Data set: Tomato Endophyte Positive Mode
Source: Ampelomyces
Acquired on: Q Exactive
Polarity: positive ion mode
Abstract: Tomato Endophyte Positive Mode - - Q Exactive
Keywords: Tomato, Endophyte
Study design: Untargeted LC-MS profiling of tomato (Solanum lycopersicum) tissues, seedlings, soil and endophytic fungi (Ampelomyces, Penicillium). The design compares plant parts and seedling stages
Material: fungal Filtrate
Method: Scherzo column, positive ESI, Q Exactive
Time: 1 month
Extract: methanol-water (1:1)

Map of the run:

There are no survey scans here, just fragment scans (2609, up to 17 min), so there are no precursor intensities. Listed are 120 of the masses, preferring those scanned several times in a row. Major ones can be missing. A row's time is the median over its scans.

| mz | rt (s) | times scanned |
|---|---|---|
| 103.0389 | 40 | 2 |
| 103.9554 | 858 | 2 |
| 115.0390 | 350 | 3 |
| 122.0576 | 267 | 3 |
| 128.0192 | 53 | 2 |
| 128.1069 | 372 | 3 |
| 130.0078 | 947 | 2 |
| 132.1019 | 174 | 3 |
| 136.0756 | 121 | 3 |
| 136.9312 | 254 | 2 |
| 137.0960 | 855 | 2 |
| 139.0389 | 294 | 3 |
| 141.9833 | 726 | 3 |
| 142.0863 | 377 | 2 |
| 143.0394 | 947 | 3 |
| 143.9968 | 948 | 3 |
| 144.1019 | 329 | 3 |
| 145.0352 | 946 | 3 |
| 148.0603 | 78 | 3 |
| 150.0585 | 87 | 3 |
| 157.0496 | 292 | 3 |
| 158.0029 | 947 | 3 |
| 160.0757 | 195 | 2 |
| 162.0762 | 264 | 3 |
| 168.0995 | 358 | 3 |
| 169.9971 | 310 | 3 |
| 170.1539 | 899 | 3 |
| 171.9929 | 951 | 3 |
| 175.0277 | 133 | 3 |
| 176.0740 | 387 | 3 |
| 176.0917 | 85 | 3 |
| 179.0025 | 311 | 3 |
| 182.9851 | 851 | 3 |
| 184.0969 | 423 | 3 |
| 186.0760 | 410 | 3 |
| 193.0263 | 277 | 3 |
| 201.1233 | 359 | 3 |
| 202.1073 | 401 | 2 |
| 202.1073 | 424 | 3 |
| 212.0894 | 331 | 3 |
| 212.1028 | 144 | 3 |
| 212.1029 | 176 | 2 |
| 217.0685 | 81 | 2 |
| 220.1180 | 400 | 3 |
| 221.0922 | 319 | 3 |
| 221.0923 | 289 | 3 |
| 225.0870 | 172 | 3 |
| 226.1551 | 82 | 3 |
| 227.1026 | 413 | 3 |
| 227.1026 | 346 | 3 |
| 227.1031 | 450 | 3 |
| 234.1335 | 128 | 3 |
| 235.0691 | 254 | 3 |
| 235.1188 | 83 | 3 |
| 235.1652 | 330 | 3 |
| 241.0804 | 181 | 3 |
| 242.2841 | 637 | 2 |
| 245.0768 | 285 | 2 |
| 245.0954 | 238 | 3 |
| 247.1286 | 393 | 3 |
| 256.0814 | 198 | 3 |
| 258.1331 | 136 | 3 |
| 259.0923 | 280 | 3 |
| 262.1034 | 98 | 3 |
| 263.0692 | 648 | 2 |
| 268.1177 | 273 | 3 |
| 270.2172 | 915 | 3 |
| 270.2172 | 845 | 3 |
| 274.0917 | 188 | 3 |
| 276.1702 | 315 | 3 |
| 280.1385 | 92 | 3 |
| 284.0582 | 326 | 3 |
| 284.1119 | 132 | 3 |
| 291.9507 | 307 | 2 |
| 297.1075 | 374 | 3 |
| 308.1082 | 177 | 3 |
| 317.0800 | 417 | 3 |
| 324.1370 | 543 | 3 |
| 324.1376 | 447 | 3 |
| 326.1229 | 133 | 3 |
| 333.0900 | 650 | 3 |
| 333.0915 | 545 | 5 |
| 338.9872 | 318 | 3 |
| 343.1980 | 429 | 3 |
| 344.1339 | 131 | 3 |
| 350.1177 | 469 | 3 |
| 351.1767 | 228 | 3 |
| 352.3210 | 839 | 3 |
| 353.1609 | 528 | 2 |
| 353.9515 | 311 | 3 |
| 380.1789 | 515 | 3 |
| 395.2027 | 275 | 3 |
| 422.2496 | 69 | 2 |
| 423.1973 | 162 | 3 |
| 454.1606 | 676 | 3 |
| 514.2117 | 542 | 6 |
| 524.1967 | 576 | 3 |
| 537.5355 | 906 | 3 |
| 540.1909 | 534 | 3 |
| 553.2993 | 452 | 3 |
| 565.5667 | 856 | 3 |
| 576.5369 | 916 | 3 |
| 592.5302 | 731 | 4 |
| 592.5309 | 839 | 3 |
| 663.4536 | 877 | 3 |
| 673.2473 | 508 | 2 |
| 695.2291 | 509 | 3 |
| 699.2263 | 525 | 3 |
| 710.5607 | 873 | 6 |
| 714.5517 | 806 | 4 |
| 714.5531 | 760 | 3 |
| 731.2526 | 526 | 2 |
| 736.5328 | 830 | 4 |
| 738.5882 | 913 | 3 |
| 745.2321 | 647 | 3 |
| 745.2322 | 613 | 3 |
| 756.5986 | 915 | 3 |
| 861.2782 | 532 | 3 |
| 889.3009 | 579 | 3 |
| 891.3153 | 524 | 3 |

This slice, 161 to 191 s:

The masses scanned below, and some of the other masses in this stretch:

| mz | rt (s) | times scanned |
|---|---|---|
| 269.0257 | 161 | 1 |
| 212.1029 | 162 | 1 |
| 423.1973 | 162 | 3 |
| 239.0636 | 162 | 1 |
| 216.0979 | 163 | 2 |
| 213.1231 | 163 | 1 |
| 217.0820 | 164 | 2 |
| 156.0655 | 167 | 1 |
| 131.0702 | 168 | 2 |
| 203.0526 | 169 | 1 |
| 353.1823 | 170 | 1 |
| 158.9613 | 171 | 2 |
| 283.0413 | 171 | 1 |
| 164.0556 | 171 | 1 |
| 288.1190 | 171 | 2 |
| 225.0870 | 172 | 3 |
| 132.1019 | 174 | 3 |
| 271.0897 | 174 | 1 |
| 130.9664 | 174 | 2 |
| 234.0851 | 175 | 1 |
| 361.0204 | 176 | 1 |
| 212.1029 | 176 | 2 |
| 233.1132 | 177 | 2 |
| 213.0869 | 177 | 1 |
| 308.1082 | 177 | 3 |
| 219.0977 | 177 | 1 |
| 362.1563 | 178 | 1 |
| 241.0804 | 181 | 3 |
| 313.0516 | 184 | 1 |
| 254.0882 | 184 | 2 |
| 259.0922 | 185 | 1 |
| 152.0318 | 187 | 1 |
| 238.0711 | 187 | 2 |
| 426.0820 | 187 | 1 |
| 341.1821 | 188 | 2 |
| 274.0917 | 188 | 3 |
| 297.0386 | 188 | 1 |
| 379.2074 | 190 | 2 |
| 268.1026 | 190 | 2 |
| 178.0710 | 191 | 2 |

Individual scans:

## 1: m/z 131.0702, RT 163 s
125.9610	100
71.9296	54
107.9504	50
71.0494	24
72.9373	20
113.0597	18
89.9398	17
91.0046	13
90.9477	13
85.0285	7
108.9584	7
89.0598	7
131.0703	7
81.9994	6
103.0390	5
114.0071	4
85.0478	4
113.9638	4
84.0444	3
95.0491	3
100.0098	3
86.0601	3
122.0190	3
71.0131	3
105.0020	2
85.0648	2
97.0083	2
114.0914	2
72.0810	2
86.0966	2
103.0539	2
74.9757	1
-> Reads as inorganic or metal-containing ion.

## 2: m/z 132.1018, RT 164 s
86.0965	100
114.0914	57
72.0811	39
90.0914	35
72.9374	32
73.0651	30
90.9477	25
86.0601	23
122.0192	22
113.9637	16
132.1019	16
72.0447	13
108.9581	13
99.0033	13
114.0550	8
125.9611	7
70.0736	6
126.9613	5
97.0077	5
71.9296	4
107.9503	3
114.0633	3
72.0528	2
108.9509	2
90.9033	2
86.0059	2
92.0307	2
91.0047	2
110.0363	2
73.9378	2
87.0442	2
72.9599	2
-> Likely formula C6H13NO2 ([M+H]+, ion C6H14NO2+).
Peaks:
132.1019 precursor
114.0914 C6H12NO+ (loss of H2O)
90.0914 C4H12NO+ (loss of C2H2O)
86.0965 C5H12N+ (loss of CH2O2)
86.0601 C4H8NO+ (loss of C2H6O)
73.0651 C4H9O+ (loss of C2H5NO)
72.0811 C4H10N+ (loss of C2H4O2)
72.0447 C3H6NO+ (loss of C3H8O)

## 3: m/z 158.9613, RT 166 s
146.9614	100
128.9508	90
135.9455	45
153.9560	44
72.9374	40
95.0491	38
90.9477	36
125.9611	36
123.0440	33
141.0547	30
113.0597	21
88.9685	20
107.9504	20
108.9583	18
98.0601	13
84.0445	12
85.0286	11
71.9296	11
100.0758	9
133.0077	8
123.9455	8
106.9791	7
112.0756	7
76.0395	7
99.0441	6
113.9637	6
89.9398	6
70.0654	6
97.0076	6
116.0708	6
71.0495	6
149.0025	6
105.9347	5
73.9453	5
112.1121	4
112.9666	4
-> Reads as salt cluster ion.

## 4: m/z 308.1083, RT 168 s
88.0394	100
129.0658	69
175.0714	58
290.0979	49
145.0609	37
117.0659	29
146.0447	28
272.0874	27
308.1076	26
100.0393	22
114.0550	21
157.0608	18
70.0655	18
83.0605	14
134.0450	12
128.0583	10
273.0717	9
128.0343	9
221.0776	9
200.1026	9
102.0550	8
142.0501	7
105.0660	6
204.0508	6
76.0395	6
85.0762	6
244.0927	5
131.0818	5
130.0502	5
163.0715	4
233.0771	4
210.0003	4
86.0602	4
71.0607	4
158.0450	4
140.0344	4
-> [M+H]+ of C10H17N3O8; best candidate, uncertain: Aspergillomarasmine A, NC(CNC(CNC(CC(=O)O)C(=O)O)C(=O)O)C(=O)O. Class: Carboxylic acids and derivatives.
Peaks:
308.1076 precursor
290.0979 C10H16N3O7+ (loss of H2O)
273.0717 C10H13N2O7+ (loss of H2O + NH3)
272.0874 C10H14N3O6+ (loss of 2 H2O)
244.0927 C9H14N3O5+ (loss of CH2O2 + H2O)
233.0771 C8H13N2O6+ (loss of C2H5NO2)
221.0776 C7H13N2O6+ (loss of C3H5NO2)
210.0003 C3H4N3O8+ (loss of C7H14)
204.0508 C7H10NO6+
200.1026 C8H14N3O3+
175.0714 C6H11N2O4+
163.0715 C5H11N2O4+
157.0608 C6H9N2O3+
146.0447 C5H8NO4+
145.0609 C5H9N2O3+
142.0501 C6H8NO3+
134.0450 C4H8NO4+
131.0818 C5H11N2O2+
130.0502 C5H8NO3+
129.0658 C5H9N2O2+
128.0343 C5H6NO3+
117.0659 C4H9N2O2+
114.0550 C5H8NO2+
105.0660 C3H9N2O2+
102.0550 C4H8NO2+
100.0393 C4H6NO2+
88.0394 C3H6NO2+
86.0602 C4H8NO+
85.0762 C4H9N2+
83.0605 C4H7N2+
76.0395 C2H6NO2+
70.0655 C4H8N+
Structure candidates for C10H17N3O8 [M+H]+, most likely first:
Aspergillomarasmine A, NC(CNC(CNC(CC(=O)O)C(=O)O)C(=O)O)C(=O)O 0.60
not listed 0.40

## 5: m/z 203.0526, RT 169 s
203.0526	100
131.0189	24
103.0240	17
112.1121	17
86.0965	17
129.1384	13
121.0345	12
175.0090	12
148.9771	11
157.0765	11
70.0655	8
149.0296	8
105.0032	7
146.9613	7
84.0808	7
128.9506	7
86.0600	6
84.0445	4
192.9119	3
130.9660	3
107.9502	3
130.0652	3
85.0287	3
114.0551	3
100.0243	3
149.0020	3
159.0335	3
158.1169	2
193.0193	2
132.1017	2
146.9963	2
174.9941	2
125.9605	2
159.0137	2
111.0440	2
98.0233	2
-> Fragments with one fitting formula: 157.0765 C10H9N2+, 130.0652 C9H8N+, 98.0233 C4H4NO2+, 84.0445 C4H6NO+. Possible markers: 84.0445 (glutamate or glutamine fragment). Formula: undetermined. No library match.

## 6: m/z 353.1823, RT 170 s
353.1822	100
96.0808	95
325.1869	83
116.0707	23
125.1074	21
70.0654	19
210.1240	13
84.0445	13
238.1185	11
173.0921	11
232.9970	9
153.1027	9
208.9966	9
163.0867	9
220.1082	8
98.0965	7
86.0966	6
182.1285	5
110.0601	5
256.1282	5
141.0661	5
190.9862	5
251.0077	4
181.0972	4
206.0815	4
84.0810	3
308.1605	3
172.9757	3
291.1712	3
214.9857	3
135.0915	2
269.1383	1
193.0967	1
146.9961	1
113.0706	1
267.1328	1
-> Precursor loses CO to 325.1869. Fragments with one fitting formula: 173.0921 C7H13N2O3+, 153.1027 C8H13N2O+, 125.1074 C7H13N2+, 116.0707 C5H10NO2+, 110.0601 C6H8NO+, 98.0965 C6H12N+, 96.0808 C6H10N+, 86.0966 C5H12N+, 84.0445 C4H6NO+, 70.0654 C4H8N+. Possible markers: 70.0654 (proline immonium). Tentative formulas, best first: C16H25N4O5+, score 0.19. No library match.

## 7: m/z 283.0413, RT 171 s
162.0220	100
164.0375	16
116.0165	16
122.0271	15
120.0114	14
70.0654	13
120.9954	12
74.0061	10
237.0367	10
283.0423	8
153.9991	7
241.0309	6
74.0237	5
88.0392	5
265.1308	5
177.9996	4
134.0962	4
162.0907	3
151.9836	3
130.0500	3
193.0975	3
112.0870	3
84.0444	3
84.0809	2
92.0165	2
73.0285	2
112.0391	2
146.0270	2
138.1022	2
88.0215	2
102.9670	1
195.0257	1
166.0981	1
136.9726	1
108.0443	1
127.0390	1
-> [M+H]+ of C8H14N2O5S2, probably n-monoacetylcystine, CC(=O)NC(CSSCC(N)C(=O)O)C(=O)O.
Peaks:
283.0423 precursor
241.0309 C6H13N2O4S2+ (loss of C2H2O)
237.0367 C7H13N2O3S2+ (loss of CH2O2)
177.9996 C5H8NO2S2+
164.0375 C5H10NO3S+
162.0220 C5H8NO3S+
153.9991 C3H8NO2S2+
122.0271 C3H8NO2S+
120.9954 C3H5O3S+
120.0114 C3H6NO2S+
116.0165 C4H6NOS+
88.0392 C3H6NO2+
74.0237 C2H4NO2+
74.0061 C2H4NS+
70.0654 C4H8N+
Structure candidates for C8H14N2O5S2 [M+H]+, most likely first:
n-monoacetylcystine, CC(=O)NC(CSSCC(N)C(=O)O)C(=O)O 0.73
not listed 0.27

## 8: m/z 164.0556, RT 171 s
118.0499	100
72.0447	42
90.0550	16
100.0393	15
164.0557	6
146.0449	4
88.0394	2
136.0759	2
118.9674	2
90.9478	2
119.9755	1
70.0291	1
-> The ion is C5H10NO5+. Class: Carboxylic acids and derivatives.
Peaks:
164.0557 precursor
146.0449 C5H8NO4+ (loss of H2O)
118.0499 C4H8NO3+ (loss of CH2O2)
100.0393 C4H6NO2+ (loss of CH2O2 + H2O)
90.0550 C3H8NO2+ (loss of C2H2O3)
72.0447 C3H6NO+ (loss of C2H4O4)

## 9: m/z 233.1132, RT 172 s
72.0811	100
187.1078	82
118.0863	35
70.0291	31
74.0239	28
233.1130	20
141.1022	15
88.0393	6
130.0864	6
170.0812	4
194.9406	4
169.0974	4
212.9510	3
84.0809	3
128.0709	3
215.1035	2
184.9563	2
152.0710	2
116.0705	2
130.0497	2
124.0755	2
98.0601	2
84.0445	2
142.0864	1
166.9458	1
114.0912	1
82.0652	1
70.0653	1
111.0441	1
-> Likely formula C9H16N2O5 ([M+H]+, ion C9H17N2O5+).
Peaks:
233.1130 precursor
187.1078 C8H15N2O3+ (loss of CH2O2)
170.0812 C8H12NO3+ (loss of CH5NO2)
141.1022 C7H13N2O+ (loss of C2H4O4)
130.0864 C6H12NO2+
118.0863 C5H12NO2+
88.0393 C3H6NO2+
74.0239 C2H4NO2+
72.0811 C4H10N+
70.0291 C3H4NO+
Structure candidates for C9H16N2O5 [M+H]+, most likely first:
CC(C)C(NC(=O)CC(N)C(=O)O)C(=O)O 0.46
Aspartyl-Valine, CC(C)C(NC(=O)C(N)CC(=O)O)C(=O)O 0.17
not listed 0.37

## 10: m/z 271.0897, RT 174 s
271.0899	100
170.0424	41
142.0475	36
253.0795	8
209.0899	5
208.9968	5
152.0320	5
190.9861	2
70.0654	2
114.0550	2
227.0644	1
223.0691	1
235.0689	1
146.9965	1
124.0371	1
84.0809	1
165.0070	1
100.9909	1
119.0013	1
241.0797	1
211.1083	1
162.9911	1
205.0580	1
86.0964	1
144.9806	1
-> Likely formula C9H16N2O6 ([M+Na]+, ion C9H16N2NaO6+). Class: Carboxylic acids and derivatives.
Peaks:
271.0899 precursor
253.0795 C9H14N2NaO5+ (loss of H2O)
209.0899 C8H14N2NaO3+ (loss of CH2O3)
170.0424 C5H9NNaO4+
152.0320 C5H7NNaO3+
142.0475 C4H9NNaO3+
70.0654 C4H8N+

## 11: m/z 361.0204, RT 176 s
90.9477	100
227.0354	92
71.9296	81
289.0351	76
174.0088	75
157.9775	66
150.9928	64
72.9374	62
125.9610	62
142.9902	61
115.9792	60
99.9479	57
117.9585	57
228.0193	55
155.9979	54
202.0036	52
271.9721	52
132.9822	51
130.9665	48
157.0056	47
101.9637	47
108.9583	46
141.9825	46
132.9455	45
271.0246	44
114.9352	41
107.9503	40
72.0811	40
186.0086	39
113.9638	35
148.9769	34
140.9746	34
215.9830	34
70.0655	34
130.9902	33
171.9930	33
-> Probably not a sample metabolite as such: iron adduct ion, FeC10H15N3O8+.

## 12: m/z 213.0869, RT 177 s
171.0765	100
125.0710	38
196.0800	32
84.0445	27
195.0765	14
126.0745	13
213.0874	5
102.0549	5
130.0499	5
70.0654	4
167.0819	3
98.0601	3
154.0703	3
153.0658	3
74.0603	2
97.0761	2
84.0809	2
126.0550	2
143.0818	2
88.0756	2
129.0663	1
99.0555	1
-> The ion is C9H13N2O4+.
Peaks:
213.0874 precursor
195.0765 C9H11N2O3+ (loss of H2O)
171.0765 C7H11N2O3+ (loss of C2H2O)
130.0499 C5H8NO3+ (loss of C4H5NO)
125.0710 C6H9N2O+ (loss of C3H4O3)
102.0549 C4H8NO2+
84.0445 C4H6NO+
70.0654 C4H8N+

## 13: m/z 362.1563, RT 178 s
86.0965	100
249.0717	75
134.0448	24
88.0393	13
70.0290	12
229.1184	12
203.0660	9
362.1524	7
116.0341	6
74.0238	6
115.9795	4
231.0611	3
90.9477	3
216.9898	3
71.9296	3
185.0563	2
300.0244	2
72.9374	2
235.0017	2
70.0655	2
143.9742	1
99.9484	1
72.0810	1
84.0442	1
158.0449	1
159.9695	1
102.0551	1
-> Tentatively Ile-Asp-Asp, CCC(C)C(N)C(=O)NC(CC(=O)O)C(=O)NC(CC(=O)O)C(=O)O or a related isomer (C14H23N3O8, [M+H]+).
Peaks:
362.1524 precursor
249.0717 C8H13N2O7+
229.1184 C10H17N2O4+
203.0660 C7H11N2O5+
134.0448 C4H8NO4+
116.0341 C4H6NO3+
88.0393 C3H6NO2+
86.0965 C5H12N+
74.0238 C2H4NO2+
70.0290 C3H4NO+
Structure candidates for C14H23N3O8 [M+H]+, most likely first:
Ile-Asp-Asp, CCC(C)C(N)C(=O)NC(CC(=O)O)C(=O)NC(CC(=O)O)C(=O)O 0.04
CC(C)CC(N)C(=O)NC(CC(=O)NC(CC(=O)O)C(=O)O)C(=O)O (in silico) 0.04
Leu-Asp-Asp, CC(C)CC(N)C(=O)NC(CC(=O)O)C(=O)NC(CC(=O)O)C(=O)O 0.03
not listed 0.89

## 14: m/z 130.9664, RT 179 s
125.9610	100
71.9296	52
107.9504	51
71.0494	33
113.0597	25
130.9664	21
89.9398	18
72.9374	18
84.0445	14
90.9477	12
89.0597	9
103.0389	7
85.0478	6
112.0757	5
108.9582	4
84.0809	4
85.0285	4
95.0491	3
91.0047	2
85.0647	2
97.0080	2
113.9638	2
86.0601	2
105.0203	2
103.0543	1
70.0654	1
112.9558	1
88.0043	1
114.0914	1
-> Reads as inorganic or metal-containing ion.

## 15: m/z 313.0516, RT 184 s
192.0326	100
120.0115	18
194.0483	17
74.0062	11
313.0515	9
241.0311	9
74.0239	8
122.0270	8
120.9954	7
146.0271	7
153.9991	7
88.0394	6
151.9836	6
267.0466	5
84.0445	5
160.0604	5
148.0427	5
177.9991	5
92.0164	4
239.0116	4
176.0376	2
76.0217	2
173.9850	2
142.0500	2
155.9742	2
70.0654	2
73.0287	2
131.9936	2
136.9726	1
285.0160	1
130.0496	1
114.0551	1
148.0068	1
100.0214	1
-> Likely formula C9H16N2O6S2 ([M+H]+, ion C9H17N2O6S2+). Class: Carboxylic acids and derivatives.
Peaks:
313.0515 precursor
267.0466 C8H15N2O4S2+ (loss of CH2O2)
241.0311 C6H13N2O4S2+ (loss of C3H4O2)
194.0483 C6H12NO4S+
192.0326 C6H10NO4S+
177.9991 C5H8NO2S2+
160.0604 C6H10NO4+
153.9991 C3H8NO2S2+
151.9836 C3H6NO2S2+
148.0427 C5H10NO2S+
146.0271 C5H8NO2S+
122.0270 C3H8NO2S+
120.9954 C3H5O3S+
120.0115 C3H6NO2S+
88.0394 C3H6NO2+
84.0445 C4H6NO+
74.0239 C2H4NO2+
74.0062 C2H4NS+
Structure candidates for C9H16N2O6S2 [M+H]+, most likely first:
CC(O)C(=O)NC(CSSCC(N)C(=O)O)C(=O)O (in silico) 0.22
not listed 0.78

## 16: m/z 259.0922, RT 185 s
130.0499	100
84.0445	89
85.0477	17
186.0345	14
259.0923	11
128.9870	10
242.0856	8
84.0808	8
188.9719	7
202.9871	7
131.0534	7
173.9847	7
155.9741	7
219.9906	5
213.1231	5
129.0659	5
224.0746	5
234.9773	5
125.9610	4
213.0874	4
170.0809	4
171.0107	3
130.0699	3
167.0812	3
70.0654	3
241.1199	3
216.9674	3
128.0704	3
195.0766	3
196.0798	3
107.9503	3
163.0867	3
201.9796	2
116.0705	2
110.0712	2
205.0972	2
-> The ion is C10H15N2O6+. This scan alone may not settle the call.
Peaks:
259.0923 precursor
213.0874 C9H13N2O4+ (loss of CH2O2)
170.0809 C8H12NO3+ (loss of C2H3NO3)
130.0499 C5H8NO3+
129.0659 C5H9N2O2+
84.0808 C5H10N+
84.0445 C4H6NO+

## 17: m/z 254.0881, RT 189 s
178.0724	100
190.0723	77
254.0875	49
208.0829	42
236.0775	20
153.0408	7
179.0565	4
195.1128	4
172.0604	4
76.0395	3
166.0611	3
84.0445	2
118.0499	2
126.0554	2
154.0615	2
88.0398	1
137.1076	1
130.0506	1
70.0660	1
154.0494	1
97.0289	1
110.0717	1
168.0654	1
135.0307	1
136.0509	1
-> Likely formula C9H11N5O4 ([M+H]+, ion C9H12N5O4+).
Peaks:
254.0875 precursor
236.0775 C9H10N5O3+ (loss of H2O)
208.0829 C8H10N5O2+ (loss of CH2O2)
190.0723 C8H8N5O+ (loss of CH2O2 + H2O)
179.0565 C7H7N4O2+ (loss of C2H5NO2)
178.0724 C7H8N5O+ (loss of C2H4O3)
153.0408 C5H5N4O2+
Structure candidates for C9H11N5O4 [M+H]+, most likely first:
O=C(O)C(CCO)Nc1nc2[nH]cnc2c(=O)[nH]1 (in silico) 0.12
not listed 0.88

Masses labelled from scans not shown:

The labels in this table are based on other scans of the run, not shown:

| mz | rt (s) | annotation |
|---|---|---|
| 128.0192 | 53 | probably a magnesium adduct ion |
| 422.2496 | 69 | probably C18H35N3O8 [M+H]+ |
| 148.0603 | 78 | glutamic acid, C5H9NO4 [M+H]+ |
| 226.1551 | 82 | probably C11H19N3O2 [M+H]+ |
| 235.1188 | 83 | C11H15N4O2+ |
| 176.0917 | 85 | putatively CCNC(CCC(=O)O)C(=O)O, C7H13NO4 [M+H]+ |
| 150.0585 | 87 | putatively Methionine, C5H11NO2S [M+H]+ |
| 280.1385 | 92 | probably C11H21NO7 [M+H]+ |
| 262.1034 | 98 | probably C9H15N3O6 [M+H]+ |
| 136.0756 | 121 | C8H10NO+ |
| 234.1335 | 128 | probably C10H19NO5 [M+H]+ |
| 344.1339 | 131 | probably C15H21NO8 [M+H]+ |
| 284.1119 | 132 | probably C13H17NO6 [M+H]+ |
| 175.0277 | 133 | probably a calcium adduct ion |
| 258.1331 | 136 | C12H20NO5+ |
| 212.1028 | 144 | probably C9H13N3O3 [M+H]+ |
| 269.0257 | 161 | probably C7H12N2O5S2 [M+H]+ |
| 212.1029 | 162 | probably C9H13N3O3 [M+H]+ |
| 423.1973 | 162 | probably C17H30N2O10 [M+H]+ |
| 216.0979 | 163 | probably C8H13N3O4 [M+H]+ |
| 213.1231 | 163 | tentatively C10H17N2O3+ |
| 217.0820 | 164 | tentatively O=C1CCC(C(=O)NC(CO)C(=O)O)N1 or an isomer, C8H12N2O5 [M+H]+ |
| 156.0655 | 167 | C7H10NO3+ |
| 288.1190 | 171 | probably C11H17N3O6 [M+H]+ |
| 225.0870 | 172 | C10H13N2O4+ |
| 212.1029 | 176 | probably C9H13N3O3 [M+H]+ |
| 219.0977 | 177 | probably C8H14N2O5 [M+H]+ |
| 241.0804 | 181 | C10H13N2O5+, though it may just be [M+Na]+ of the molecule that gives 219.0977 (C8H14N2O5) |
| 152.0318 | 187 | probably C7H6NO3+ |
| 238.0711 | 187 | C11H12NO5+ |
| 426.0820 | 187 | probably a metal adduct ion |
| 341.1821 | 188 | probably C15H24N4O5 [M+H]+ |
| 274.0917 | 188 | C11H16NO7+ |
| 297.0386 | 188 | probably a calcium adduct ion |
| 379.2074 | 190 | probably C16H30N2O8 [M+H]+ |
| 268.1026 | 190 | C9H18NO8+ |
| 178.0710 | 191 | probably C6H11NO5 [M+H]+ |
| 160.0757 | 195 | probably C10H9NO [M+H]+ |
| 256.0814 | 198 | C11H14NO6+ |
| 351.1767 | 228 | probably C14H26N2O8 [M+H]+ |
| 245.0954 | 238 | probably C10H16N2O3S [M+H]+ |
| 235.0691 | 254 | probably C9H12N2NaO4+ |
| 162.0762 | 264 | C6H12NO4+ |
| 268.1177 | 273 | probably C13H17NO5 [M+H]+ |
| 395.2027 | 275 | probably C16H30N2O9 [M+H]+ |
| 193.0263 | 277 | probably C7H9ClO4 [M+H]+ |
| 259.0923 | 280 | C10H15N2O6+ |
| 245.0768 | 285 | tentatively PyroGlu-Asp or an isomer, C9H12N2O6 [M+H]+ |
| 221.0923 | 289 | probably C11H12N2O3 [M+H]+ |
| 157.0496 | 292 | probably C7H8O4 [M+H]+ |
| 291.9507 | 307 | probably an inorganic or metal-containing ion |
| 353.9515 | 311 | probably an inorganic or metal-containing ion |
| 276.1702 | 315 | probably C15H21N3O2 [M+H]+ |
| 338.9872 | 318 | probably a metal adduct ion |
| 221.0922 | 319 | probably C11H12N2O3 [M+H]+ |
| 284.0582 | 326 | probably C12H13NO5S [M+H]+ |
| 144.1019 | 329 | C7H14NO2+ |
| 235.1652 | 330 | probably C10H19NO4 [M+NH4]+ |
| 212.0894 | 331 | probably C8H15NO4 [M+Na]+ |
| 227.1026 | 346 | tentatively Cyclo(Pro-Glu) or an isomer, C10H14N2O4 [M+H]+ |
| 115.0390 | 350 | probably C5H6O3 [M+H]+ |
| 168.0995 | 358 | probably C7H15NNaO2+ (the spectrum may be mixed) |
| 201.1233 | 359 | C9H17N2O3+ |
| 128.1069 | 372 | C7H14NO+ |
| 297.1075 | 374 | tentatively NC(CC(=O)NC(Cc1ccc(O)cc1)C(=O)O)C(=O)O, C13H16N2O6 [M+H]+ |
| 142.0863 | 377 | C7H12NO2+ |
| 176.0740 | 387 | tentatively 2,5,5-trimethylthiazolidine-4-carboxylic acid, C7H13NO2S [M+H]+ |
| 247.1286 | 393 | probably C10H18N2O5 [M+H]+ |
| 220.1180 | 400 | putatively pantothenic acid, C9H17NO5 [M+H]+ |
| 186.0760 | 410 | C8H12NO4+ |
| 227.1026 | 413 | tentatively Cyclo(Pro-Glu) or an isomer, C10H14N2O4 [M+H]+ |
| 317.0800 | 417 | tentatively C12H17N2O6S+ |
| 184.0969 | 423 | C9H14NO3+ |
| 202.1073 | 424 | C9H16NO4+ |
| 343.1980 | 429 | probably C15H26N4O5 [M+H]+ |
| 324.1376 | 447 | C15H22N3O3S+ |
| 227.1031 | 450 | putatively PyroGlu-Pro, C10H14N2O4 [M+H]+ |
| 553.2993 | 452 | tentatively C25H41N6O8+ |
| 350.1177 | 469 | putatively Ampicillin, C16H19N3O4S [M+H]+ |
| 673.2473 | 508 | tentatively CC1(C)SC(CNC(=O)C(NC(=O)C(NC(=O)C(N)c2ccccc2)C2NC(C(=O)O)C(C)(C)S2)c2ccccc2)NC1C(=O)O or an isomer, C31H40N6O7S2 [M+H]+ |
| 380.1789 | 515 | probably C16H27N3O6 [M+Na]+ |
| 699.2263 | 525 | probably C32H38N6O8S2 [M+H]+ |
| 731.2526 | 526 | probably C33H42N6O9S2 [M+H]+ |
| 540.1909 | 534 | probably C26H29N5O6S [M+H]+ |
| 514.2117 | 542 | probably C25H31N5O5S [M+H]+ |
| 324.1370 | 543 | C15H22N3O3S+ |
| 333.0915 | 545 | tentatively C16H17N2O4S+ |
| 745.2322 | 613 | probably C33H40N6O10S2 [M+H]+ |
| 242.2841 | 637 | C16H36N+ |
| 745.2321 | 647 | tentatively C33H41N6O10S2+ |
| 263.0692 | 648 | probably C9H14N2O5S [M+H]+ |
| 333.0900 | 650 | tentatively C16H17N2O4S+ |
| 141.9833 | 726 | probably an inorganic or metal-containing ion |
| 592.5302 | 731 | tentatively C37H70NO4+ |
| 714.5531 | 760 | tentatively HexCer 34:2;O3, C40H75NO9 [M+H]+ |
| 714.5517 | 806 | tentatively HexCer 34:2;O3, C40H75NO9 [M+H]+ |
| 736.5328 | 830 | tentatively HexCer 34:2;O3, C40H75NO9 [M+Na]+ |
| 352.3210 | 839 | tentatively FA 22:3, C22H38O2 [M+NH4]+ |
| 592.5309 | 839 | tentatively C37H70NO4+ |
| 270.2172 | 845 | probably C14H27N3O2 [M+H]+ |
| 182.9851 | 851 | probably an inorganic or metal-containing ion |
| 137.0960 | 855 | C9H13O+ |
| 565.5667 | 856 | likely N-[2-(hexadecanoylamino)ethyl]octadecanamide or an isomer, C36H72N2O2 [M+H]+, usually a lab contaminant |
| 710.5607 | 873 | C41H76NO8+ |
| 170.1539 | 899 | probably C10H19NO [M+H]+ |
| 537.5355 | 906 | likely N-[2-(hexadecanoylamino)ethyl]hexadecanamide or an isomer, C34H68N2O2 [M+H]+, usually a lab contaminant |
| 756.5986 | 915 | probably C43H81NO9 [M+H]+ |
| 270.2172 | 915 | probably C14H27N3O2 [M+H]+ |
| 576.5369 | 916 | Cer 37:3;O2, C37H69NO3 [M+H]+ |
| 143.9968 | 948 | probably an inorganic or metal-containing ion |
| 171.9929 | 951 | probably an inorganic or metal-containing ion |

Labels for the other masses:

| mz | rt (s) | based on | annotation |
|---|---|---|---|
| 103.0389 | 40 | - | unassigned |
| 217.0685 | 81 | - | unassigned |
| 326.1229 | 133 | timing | probably [M+H-H2O]+ of the molecule that gives 344.1339 (C15H21NO8) |
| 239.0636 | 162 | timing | probably [M+Na]+ of the molecule that gives 217.0820 (tentatively O=C1CCC(C(=O)NC(CO)C(=O)O)N1 or an isomer) |
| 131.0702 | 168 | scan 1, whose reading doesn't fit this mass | unassigned |
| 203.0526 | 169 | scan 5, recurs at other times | unassigned (perhaps background, or a peak's tail) |
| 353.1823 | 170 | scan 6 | unassigned |
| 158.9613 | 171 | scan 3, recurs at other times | probably a salt cluster ion (perhaps background, or a peak's tail) |
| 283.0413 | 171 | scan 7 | likely n-monoacetylcystine, C8H14N2O5S2 [M+H]+ |
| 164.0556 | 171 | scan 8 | C5H10NO5+ |
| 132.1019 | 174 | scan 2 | probably C6H13NO2 [M+H]+ |
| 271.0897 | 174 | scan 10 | probably C9H16N2O6 [M+Na]+ |
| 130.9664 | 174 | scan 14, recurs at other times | probably an inorganic or metal-containing ion (perhaps background, or a peak's tail) |
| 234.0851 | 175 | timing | probably [M+Na]+ of the molecule that gives 212.1029 (C9H13N3O3) |
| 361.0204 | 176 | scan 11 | probably an iron adduct ion |
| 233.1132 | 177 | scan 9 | probably C9H16N2O5 [M+H]+ |
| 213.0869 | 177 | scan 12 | C9H13N2O4+ |
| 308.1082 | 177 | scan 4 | tentatively Aspergillomarasmine A, C10H17N3O8 [M+H]+ |
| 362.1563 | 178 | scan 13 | tentatively Ile-Asp-Asp or an isomer, C14H23N3O8 [M+H]+ |
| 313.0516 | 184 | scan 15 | probably C9H16N2O6S2 [M+H]+ |
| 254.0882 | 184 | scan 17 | probably C9H11N5O4 [M+H]+ |
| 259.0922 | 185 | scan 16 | probably C10H15N2O6+ |
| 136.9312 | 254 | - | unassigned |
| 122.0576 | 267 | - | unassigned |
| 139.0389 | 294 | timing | probably [M+H-H2O]+ of the molecule that gives 157.0496 (C7H8O4) |
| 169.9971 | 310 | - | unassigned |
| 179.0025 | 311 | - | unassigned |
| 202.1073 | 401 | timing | probably [M+H-H2O]+ of the molecule that gives 220.1180 (putatively pantothenic acid) |
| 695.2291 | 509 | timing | probably [M+Na]+ of the molecule that gives 673.2473 (C31H40N6O7S2) |
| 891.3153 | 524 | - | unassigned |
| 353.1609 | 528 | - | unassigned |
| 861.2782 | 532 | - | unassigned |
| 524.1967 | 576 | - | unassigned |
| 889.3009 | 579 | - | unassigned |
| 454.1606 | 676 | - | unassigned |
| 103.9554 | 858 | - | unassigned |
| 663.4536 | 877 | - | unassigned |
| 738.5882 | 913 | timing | probably [M+H-H2O]+ of the molecule that gives 756.5986 (C43H81NO9) |
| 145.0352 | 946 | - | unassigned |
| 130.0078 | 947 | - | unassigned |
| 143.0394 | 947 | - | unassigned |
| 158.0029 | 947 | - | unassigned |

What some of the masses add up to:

- At 131 s, 2 masses probably come from one molecule, C15H21NO8: 344.1339 [M+H]+ and 326.1229 [M+H-H2O]+.
- At 164 s, 2 masses probably come from one molecule, tentatively O=C1CCC(C(=O)NC(CO)C(=O)O)N1 or an isomer (C8H12N2O5): 217.0820 [M+H]+ and 239.0636 [M+Na]+.
- At 176 s, 2 masses probably come from one molecule, C9H13N3O3: 212.1029 [M+H]+ and 234.0851 [M+Na]+.
- At 292 s, 2 masses probably come from one molecule, C7H8O4: 157.0496 [M+H]+ and 139.0389 [M+H-H2O]+.
- At 400 s, 2 masses probably come from one molecule, putatively pantothenic acid (C9H17NO5): 220.1180 [M+H]+ and 202.1073 [M+H-H2O]+.
- At 508 s, 2 masses probably come from one molecule, tentatively CC1(C)SC(CNC(=O)C(NC(=O)C(NC(=O)C(N)c2ccccc2)C2NC(C(=O)O)C(C)(C)S2)c2ccccc2)NC1C(=O)O or an isomer (C31H40N6O7S2): 673.2473 [M+H]+ and 695.2291 [M+Na]+.
- At 915 s, 2 masses probably come from one molecule, C43H81NO9: 756.5986 [M+H]+ and 738.5882 [M+H-H2O]+.